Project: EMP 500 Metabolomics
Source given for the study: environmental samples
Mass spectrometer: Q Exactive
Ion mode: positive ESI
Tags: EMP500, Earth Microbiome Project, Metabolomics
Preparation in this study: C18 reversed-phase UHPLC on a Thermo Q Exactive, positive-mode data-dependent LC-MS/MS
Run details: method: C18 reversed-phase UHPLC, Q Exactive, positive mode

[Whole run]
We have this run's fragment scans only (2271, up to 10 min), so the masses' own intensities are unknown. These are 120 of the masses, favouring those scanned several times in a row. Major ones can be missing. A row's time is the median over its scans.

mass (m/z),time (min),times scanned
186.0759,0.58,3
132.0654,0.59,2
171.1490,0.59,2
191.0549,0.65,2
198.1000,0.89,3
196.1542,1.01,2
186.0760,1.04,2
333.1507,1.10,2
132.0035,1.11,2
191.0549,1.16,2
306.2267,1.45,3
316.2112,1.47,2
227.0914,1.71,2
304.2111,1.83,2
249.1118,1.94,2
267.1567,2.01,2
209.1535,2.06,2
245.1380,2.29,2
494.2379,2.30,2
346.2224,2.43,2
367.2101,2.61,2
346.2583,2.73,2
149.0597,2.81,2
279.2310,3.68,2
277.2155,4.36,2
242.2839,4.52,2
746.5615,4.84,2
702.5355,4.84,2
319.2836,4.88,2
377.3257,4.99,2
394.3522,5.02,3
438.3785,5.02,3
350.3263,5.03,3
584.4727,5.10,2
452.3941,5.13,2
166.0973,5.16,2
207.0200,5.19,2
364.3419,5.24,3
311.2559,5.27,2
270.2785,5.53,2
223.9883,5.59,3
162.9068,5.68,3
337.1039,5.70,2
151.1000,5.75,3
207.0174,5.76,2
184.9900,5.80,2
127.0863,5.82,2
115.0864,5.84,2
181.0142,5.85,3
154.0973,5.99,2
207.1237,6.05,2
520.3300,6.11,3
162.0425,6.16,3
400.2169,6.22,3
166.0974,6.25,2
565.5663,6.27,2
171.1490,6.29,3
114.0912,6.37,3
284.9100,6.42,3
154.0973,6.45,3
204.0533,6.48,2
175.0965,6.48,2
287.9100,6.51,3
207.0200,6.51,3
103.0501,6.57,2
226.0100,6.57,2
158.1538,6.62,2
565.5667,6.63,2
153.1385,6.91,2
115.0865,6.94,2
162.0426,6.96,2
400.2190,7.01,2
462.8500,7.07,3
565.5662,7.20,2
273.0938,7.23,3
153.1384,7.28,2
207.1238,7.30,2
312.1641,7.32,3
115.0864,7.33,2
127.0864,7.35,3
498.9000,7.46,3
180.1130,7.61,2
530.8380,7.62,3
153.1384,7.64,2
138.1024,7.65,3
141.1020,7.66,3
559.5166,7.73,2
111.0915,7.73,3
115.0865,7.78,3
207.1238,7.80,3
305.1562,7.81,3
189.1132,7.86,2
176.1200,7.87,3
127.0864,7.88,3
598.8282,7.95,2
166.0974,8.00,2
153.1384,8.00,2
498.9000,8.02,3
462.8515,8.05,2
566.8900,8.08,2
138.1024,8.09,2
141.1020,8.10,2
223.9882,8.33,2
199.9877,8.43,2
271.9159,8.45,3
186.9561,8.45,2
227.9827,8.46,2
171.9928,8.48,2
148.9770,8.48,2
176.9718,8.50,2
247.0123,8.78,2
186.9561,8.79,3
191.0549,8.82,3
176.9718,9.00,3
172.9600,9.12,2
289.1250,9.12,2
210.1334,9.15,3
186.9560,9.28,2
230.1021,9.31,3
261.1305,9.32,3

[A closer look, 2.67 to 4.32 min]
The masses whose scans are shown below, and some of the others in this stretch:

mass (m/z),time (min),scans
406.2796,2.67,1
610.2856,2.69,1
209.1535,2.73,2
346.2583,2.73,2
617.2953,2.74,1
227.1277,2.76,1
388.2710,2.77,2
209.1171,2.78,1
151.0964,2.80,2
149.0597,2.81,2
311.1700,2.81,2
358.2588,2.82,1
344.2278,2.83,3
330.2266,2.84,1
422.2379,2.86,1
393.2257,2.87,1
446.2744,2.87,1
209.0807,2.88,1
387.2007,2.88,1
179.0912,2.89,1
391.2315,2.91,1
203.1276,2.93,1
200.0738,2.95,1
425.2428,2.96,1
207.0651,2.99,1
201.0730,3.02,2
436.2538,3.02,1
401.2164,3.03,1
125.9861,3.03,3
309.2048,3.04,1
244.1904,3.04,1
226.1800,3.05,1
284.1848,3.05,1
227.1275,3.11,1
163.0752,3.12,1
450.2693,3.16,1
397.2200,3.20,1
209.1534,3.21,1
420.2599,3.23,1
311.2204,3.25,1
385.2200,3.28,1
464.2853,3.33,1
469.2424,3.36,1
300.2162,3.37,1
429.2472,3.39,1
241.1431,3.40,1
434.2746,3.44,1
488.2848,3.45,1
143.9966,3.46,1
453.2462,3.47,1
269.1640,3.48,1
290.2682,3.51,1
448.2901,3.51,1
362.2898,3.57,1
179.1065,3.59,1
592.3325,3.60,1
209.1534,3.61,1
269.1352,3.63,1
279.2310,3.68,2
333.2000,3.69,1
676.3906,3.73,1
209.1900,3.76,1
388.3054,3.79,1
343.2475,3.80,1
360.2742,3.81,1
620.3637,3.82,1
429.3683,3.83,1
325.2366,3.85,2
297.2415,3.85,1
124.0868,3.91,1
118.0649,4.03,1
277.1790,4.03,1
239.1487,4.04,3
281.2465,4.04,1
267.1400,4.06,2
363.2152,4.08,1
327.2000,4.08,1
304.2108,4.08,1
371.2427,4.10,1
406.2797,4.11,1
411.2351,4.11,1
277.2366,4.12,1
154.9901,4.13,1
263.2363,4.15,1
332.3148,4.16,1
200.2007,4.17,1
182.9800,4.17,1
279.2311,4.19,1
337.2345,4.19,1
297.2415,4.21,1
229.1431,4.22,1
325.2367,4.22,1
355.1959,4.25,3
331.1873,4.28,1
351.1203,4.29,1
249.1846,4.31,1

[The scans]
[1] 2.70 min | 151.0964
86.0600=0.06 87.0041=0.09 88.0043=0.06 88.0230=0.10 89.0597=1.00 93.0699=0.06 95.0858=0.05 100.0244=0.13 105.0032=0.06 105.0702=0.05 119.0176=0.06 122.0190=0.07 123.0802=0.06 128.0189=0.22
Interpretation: [M+H]+ of C6H14O4; a weak lead is Triethylene glycol, OCCOCCOCCO or something close to it. Class: Organooxygen compounds.
Possible structures for C6H14O4 [M+H]+ (probability):
- Triethylene glycol, OCCOCCOCCO 0.45
- something else 0.55

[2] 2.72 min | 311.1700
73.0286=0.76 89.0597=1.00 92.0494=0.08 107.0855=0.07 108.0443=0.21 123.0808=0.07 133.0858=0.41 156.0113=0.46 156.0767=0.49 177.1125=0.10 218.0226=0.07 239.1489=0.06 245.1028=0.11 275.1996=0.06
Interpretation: Tentatively O=COCCOCCOCCOCCOCCOCCO (C13H26O8, [M+H]+). This scan alone may not settle the call.
Possible structures for C13H26O8 [M+H]+ (probability):
- O=COCCOCCOCCOCCOCCOCCO 0.54
- something else 0.46

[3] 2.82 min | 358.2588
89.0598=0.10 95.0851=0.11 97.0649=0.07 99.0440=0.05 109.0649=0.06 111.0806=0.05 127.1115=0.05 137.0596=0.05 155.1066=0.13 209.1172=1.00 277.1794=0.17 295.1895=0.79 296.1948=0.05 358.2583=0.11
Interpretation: Ion C19H36NO5+, likely [M+NH4]+ of C19H32O5; structure open. This scan alone may not settle the call.

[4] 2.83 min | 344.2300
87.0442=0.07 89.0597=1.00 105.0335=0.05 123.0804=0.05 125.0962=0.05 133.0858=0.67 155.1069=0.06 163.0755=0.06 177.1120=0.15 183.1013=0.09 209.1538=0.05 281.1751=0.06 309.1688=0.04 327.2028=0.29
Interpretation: Mass differences fit NH3 to 327.2028. Small ions: 155.1069 C9H15O2+, 89.0597 C4H9O2+, 87.0442 C4H7O2+. No formula scored well. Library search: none.

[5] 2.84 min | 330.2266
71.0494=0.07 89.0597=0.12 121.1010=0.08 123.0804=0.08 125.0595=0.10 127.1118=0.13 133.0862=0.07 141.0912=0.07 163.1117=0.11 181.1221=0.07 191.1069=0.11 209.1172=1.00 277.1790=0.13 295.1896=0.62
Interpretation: Mass differences fit H2O + NH3 to 295.1896. Ion C17H32NO5+, likely [M+NH4]+ of C17H28O5; structure open.

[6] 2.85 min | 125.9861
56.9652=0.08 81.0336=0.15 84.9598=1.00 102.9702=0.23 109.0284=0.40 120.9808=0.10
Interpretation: Reads as calcium adduct ion (CaC3H4NO2+).

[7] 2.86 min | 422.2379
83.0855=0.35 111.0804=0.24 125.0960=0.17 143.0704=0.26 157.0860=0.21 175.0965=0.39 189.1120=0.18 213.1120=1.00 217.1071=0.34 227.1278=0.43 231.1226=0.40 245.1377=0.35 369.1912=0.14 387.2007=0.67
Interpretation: Mass differences fit H2O + NH3 to 387.2007. Best ion formula, uncertain: C19H36NO9+.

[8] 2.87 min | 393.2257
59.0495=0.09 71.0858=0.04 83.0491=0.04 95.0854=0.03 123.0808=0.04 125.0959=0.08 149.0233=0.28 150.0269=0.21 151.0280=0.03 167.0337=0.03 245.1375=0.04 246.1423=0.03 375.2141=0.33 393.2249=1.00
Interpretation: Ion C22H33O6+, likely [M+H]+ of C22H32O6; structure open. This scan alone may not settle the call.

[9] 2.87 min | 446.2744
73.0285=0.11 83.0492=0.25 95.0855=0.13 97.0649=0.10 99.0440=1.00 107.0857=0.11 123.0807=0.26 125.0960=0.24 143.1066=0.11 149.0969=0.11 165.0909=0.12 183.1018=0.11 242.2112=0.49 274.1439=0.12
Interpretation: Best ion formula, uncertain: C22H40NO8+.

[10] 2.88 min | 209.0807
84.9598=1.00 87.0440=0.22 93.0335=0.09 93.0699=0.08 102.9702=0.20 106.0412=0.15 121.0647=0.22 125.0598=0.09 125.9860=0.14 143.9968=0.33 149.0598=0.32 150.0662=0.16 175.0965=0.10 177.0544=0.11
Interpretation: Mass differences fit CH4O to 177.0544, C2H4O2 to 149.0598. The ion is C11H13O4+. May be an in-source fragment. Much of the strong signal is not assigned to this ion.

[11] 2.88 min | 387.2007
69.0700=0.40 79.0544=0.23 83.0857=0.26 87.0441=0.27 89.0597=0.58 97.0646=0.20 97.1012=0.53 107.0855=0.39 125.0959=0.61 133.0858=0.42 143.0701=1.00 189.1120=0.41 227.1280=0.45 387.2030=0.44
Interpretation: Best ion formula, uncertain: C19H31O8+. This scan alone may not settle the call.

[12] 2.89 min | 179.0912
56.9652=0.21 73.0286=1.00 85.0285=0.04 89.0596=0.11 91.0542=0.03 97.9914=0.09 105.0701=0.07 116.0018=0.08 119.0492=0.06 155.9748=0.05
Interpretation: Best ion formula, uncertain: C7H15O5+.
Possible structures for C7H14O5 [M+H]+ (probability):
- 2-[2-(2-hydroxyethoxy)ethoxy]ethyl formate, O=COCCOCCOCCO 0.40
- something else 0.60

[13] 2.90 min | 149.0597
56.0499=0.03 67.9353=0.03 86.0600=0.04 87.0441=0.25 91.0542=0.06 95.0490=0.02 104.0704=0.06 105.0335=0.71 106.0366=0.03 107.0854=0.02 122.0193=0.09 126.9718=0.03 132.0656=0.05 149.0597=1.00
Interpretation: Ion C9H9O2+, likely [M+H]+ of C9H8O2; structure open.
Possible structures for C9H8O2 [M+H]+ (probability):
- Vinyl benzoate, C=COC(=O)c1ccccc1 0.13
- something else 0.87

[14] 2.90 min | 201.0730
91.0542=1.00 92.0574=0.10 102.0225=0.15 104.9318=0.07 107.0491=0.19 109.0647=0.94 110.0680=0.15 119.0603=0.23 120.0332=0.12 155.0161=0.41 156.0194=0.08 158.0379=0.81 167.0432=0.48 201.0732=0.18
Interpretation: Best ion formula, uncertain: C7H14NaO5+. Another ion of the same compound would help confirm this. Much of the strong signal is not assigned to this ion.

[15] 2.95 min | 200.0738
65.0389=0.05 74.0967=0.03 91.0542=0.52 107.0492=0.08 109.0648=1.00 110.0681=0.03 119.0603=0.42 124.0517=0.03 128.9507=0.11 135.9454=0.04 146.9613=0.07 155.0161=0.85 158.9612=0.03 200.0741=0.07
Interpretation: The ion is C9H14NO2S+. Class: Benzene and substituted derivatives.

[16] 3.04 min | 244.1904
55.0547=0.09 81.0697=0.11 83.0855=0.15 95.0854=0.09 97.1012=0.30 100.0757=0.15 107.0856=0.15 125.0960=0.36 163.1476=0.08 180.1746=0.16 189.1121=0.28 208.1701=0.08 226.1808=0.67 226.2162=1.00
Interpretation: Mass differences fit H2O to 226.1808, CH2O2 + H2O to 180.1746. Ion C13H26NO3+, likely [M+H]+ of C13H25NO3; structure open.
Possible structures for C13H25NO3 [M+H]+ (probability):
- 13-amino-13-oxotridecanoic acid, NC(=O)CCCCCCCCCCCC(=O)O (in silico) 0.09
- N-Undecanoylglycine, CCCCCCCCCCC(=O)NCC(=O)O 0.05
- something else 0.86

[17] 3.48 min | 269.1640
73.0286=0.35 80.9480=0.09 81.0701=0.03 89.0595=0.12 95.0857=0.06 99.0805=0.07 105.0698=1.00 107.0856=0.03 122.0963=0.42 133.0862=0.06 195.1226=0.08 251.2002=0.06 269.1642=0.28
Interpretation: Likely 1,3-Diphenethylurea, O=C(NCCc1ccccc1)NCCc1ccccc1 or a close isomer (C17H20N2O, [M+H]+).
Possible structures for C17H20N2O [M+H]+ (probability):
- 1,3-Diphenethylurea, O=C(NCCc1ccccc1)NCCc1ccccc1 0.43
- something else 0.57

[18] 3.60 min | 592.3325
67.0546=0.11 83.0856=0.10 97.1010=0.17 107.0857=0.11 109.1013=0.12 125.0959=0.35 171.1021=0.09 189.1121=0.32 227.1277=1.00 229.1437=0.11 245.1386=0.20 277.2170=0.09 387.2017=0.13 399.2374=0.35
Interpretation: Best ion formula, uncertain: C28H50NO12+.

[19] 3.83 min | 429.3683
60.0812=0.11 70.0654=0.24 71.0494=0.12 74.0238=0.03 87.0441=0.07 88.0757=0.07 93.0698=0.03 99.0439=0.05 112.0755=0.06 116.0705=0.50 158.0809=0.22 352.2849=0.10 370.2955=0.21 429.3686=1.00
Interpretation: Mass differences fit C3H9N to 370.2955. Best ion formula, uncertain: C24H49N2O4+. Class: Carboxylic acids and derivatives.

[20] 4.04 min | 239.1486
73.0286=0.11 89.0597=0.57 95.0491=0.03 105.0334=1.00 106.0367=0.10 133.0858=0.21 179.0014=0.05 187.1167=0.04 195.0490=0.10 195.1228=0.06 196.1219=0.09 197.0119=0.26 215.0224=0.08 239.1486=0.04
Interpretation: Best ion formula, uncertain: C10H23O6+. May be an in-source fragment.

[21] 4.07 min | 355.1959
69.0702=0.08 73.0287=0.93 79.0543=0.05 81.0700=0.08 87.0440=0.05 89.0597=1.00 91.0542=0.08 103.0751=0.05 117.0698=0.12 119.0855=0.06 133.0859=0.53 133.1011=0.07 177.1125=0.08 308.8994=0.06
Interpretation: Ion C15H31O9+, likely [M+H]+ of C15H30O9; structure open.
Possible structures for C15H30O9 [M+H]+ (probability):
- O=COCCOCCOCCOCCOCCOCCOCCO (in silico) 0.13
- O=C(O)CCOCCOCCOCCOCCOCCOCCO 0.07
- something else 0.80

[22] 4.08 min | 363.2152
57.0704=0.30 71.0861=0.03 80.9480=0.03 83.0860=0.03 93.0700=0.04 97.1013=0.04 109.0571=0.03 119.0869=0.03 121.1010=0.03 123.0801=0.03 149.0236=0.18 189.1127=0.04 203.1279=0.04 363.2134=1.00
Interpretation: Small ions: 121.1010 C9H13+, 97.1013 C7H13+, 93.0700 C7H9+, 71.0861 C5H11+, 57.0704 C4H9+. Ranked ion formulas (unconfirmed): C21H31O5+ 0.73. Top candidate: [M+H]+ of C21H30O5. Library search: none.

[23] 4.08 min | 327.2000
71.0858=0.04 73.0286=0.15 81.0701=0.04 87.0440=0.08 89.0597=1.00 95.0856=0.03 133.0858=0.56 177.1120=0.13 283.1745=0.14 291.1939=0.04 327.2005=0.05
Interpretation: Likely heptaethylene glycol, OCCOCCOCCOCCOCCOCCOCCO (C14H30O8, [M+H]+). Class: Organooxygen compounds.
Possible structures for C14H30O8 [M+H]+ (probability):
- heptaethylene glycol, OCCOCCOCCOCCOCCOCCOCCO 0.73
- something else 0.27

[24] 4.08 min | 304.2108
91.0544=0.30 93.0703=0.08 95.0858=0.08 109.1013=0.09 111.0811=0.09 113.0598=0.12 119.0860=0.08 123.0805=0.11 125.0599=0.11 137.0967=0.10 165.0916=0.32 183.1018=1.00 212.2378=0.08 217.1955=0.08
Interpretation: Small ions: 113.0598 C6H9O2+, 111.0811 C7H11O+, 109.1013 C8H13+, 93.0703 C7H9+, 91.0544 C7H7+. Ranked ion formulas (unconfirmed): C15H30NO5+ 0.63. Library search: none.

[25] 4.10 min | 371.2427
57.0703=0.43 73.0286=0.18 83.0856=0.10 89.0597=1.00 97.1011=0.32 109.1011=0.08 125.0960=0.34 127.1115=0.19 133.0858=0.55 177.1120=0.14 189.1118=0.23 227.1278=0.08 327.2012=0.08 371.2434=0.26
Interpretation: Best ion formula, uncertain: C20H35O6+. This scan alone may not settle the call.

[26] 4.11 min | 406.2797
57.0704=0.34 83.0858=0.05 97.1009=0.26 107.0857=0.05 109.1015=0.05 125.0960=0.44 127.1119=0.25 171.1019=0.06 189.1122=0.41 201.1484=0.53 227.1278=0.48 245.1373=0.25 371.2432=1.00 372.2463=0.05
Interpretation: Mass differences fit H2O + NH3 to 371.2432. Best ion formula, uncertain: C20H40NO7+.

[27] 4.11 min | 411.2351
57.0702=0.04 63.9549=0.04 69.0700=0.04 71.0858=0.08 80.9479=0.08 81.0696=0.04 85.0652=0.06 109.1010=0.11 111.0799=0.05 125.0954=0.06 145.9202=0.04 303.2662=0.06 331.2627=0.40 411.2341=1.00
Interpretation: Ion C20H36NaO7+, likely [M+Na]+ of C20H36O7; structure open. Another ion of the same compound would help confirm this.

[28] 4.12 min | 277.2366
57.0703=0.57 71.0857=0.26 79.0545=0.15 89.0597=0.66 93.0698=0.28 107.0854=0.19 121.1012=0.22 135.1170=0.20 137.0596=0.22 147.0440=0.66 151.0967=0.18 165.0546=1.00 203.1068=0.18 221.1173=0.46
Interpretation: Ion C15H33O4+, likely [M+H]+ of C15H32O4; structure open.

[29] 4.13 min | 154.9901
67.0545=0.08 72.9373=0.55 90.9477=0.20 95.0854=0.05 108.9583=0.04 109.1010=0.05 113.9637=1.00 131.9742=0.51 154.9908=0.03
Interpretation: Likely inorganic or metal-containing ion.

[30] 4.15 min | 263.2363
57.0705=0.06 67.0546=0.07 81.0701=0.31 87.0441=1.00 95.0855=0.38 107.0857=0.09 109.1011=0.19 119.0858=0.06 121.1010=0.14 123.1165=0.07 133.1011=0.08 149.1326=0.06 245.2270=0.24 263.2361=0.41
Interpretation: Mass differences fit H2O to 245.2270. The ion is C18H31O+. Class: Fatty Acyls.

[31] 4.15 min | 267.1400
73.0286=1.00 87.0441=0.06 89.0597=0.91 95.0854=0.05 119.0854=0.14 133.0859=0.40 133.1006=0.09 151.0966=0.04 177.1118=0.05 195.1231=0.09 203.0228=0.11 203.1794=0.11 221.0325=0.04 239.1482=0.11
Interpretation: Small ions: 133.1006 C10H13+, 119.0854 C9H11+, 89.0597 C4H9O2+, 87.0441 C4H7O2+, 73.0286 C3H5O2+. No formula scored well. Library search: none.

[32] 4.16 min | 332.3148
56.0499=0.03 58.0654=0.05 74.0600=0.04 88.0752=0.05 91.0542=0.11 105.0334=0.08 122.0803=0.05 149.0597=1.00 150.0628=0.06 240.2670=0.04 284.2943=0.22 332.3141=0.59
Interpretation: The ion is C19H42NO3+. This scan alone may not settle the call.

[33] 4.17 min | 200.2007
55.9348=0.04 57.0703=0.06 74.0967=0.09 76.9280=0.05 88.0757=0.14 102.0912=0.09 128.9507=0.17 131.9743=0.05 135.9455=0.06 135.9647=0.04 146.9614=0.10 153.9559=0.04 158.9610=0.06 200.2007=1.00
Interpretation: Ion C12H26NO+, likely [M+H]+ of C12H25NO; structure open.

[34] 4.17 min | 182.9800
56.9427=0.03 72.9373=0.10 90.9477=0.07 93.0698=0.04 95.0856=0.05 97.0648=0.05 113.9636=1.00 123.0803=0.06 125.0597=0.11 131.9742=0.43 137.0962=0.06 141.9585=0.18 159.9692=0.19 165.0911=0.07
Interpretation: Likely inorganic or metal-containing ion.

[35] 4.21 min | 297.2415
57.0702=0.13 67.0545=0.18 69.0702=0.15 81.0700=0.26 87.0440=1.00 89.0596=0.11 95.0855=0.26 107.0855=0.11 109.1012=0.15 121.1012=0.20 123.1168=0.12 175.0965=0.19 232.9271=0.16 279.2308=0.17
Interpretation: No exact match. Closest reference: FA 18:1 ([M+H-H2O]+ 265.2526), shifted by +31.9898 (+O2). (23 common, 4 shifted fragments) Ion formula C18H33O3+. The scaffold is a hypothesis.

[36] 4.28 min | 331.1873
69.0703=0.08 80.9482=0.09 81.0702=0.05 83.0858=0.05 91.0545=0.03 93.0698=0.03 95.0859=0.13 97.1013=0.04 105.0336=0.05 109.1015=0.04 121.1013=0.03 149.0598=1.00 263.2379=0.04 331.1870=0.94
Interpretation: The ion is C18H28NaO4+. Another ion of the same compound would help confirm this.

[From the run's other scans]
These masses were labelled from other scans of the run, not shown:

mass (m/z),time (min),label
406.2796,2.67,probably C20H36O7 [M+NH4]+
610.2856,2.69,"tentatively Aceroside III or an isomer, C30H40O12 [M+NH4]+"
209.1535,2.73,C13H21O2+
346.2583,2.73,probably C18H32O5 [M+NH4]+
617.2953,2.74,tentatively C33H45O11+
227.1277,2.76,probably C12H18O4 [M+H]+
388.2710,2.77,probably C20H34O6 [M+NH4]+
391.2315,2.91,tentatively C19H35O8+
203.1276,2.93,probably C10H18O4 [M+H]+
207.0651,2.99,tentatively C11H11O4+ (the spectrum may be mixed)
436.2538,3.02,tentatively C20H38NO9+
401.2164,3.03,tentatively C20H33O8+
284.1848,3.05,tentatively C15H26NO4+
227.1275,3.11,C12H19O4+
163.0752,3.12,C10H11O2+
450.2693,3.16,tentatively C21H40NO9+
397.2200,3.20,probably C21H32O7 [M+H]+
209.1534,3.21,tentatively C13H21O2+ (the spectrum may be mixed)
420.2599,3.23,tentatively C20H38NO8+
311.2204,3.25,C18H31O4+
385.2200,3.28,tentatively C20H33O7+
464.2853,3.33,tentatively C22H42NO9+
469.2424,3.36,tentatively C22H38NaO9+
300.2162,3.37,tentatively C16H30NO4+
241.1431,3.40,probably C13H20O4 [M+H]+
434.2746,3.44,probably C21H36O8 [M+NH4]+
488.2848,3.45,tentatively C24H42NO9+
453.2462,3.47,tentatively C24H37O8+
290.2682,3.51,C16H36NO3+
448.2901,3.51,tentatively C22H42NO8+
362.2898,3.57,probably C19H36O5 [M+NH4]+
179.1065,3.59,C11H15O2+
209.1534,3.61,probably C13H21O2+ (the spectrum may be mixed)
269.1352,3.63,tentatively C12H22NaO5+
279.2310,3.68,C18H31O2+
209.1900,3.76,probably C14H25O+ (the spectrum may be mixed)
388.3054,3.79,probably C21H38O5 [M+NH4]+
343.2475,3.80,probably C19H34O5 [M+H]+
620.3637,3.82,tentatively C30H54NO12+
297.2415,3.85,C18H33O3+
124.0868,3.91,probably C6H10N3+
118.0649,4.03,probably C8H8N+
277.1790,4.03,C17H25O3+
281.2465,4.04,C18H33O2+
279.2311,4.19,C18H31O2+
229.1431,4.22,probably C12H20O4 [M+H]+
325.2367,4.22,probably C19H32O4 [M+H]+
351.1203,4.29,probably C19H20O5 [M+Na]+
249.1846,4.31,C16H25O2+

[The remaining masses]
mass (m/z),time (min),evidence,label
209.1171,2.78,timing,probably [M+H-H2O]+ of the molecule that gives 227.1277 (C12H18O4)
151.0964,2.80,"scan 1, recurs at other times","tentatively Triethylene glycol or an isomer, C6H14O4 [M+H]+, usually a lab contaminant (perhaps background, or a peak's tail)"
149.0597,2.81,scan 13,probably C9H8O2 [M+H]+
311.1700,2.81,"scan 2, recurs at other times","tentatively O=COCCOCCOCCOCCOCCOCCO, C13H26O8 [M+H]+, usually a lab contaminant (perhaps background, or a peak's tail)"
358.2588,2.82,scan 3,probably C19H32O5 [M+NH4]+
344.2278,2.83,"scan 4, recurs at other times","unknown (perhaps background, or a peak's tail)"
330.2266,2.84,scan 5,probably C17H28O5 [M+NH4]+
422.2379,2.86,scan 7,tentatively C19H36NO9+
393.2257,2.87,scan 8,probably C22H32O6 [M+H]+
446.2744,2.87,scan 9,tentatively C22H40NO8+
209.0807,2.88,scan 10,probably C11H13O4+ (the spectrum may be mixed)
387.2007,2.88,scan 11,tentatively C19H31O8+
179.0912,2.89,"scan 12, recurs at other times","tentatively C7H15O5+ (perhaps background, or a peak's tail)"
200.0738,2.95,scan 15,C9H14NO2S+
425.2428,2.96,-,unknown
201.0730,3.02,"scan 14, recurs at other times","tentatively C7H14NaO5+ (the spectrum may be mixed) (perhaps background, or a peak's tail)"
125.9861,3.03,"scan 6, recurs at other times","probably a calcium adduct ion (perhaps background, or a peak's tail)"
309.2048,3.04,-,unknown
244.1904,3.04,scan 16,probably C13H25NO3 [M+H]+
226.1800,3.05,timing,probably [M+H-H2O]+ of the molecule that gives 244.1904 (C13H25NO3)
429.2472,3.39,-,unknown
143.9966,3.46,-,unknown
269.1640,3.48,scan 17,"likely 1,3-Diphenethylurea or an isomer, C17H20N2O [M+H]+"
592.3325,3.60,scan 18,tentatively C28H50NO12+
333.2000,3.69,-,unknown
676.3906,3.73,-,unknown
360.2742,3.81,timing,probably [M+NH4]+ of the molecule that gives 343.2475 (C19H34O5)
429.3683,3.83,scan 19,tentatively C24H49N2O4+
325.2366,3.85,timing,probably [M+H-H2O]+ of the molecule that gives 343.2475 (C19H34O5)
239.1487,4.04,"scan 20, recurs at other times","tentatively C10H23O6+ (perhaps background, or a peak's tail)"
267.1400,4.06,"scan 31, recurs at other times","unknown (perhaps background, or a peak's tail)"
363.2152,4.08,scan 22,unknown
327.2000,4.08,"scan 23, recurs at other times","likely heptaethylene glycol, C14H30O8 [M+H]+, usually a lab contaminant (perhaps background, or a peak's tail)"
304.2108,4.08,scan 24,unknown
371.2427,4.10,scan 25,tentatively C20H35O6+
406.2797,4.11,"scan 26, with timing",probably [M+NH4]+ of the molecule that gives 411.2351 (C20H36O7)
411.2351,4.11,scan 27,probably C20H36O7 [M+Na]+
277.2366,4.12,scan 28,probably C15H32O4 [M+H]+
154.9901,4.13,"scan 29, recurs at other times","probably an inorganic or metal-containing ion (perhaps background, or a peak's tail)"
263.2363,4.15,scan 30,C18H31O+
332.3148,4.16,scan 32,probably C19H42NO3+
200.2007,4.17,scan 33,probably C12H25NO [M+H]+
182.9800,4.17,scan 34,probably an inorganic or metal-containing ion
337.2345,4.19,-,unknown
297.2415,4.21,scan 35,C18H33O3+
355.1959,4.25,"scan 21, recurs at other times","probably C15H30O9 [M+H]+ (perhaps background, or a peak's tail)"
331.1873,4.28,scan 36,probably C18H28NaO4+

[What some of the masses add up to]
- At 2.76 min, 2 masses probably come from one molecule, C12H18O4: 227.1277 [M+H]+ and 209.1171 [M+H-H2O]+.
- At 3.04 min, 2 masses probably come from one molecule, C13H25NO3: 244.1904 [M+H]+ and 226.1800 [M+H-H2O]+.
- At 3.80 min, 3 masses probably come from one molecule, C19H34O5: 343.2475 [M+H]+, 360.2742 [M+NH4]+ and 325.2366 [M+H-H2O]+.
- At 4.11 min, 2 masses probably come from one molecule, C20H36O7: 411.2351 [M+Na]+ and 406.2797 [M+NH4]+.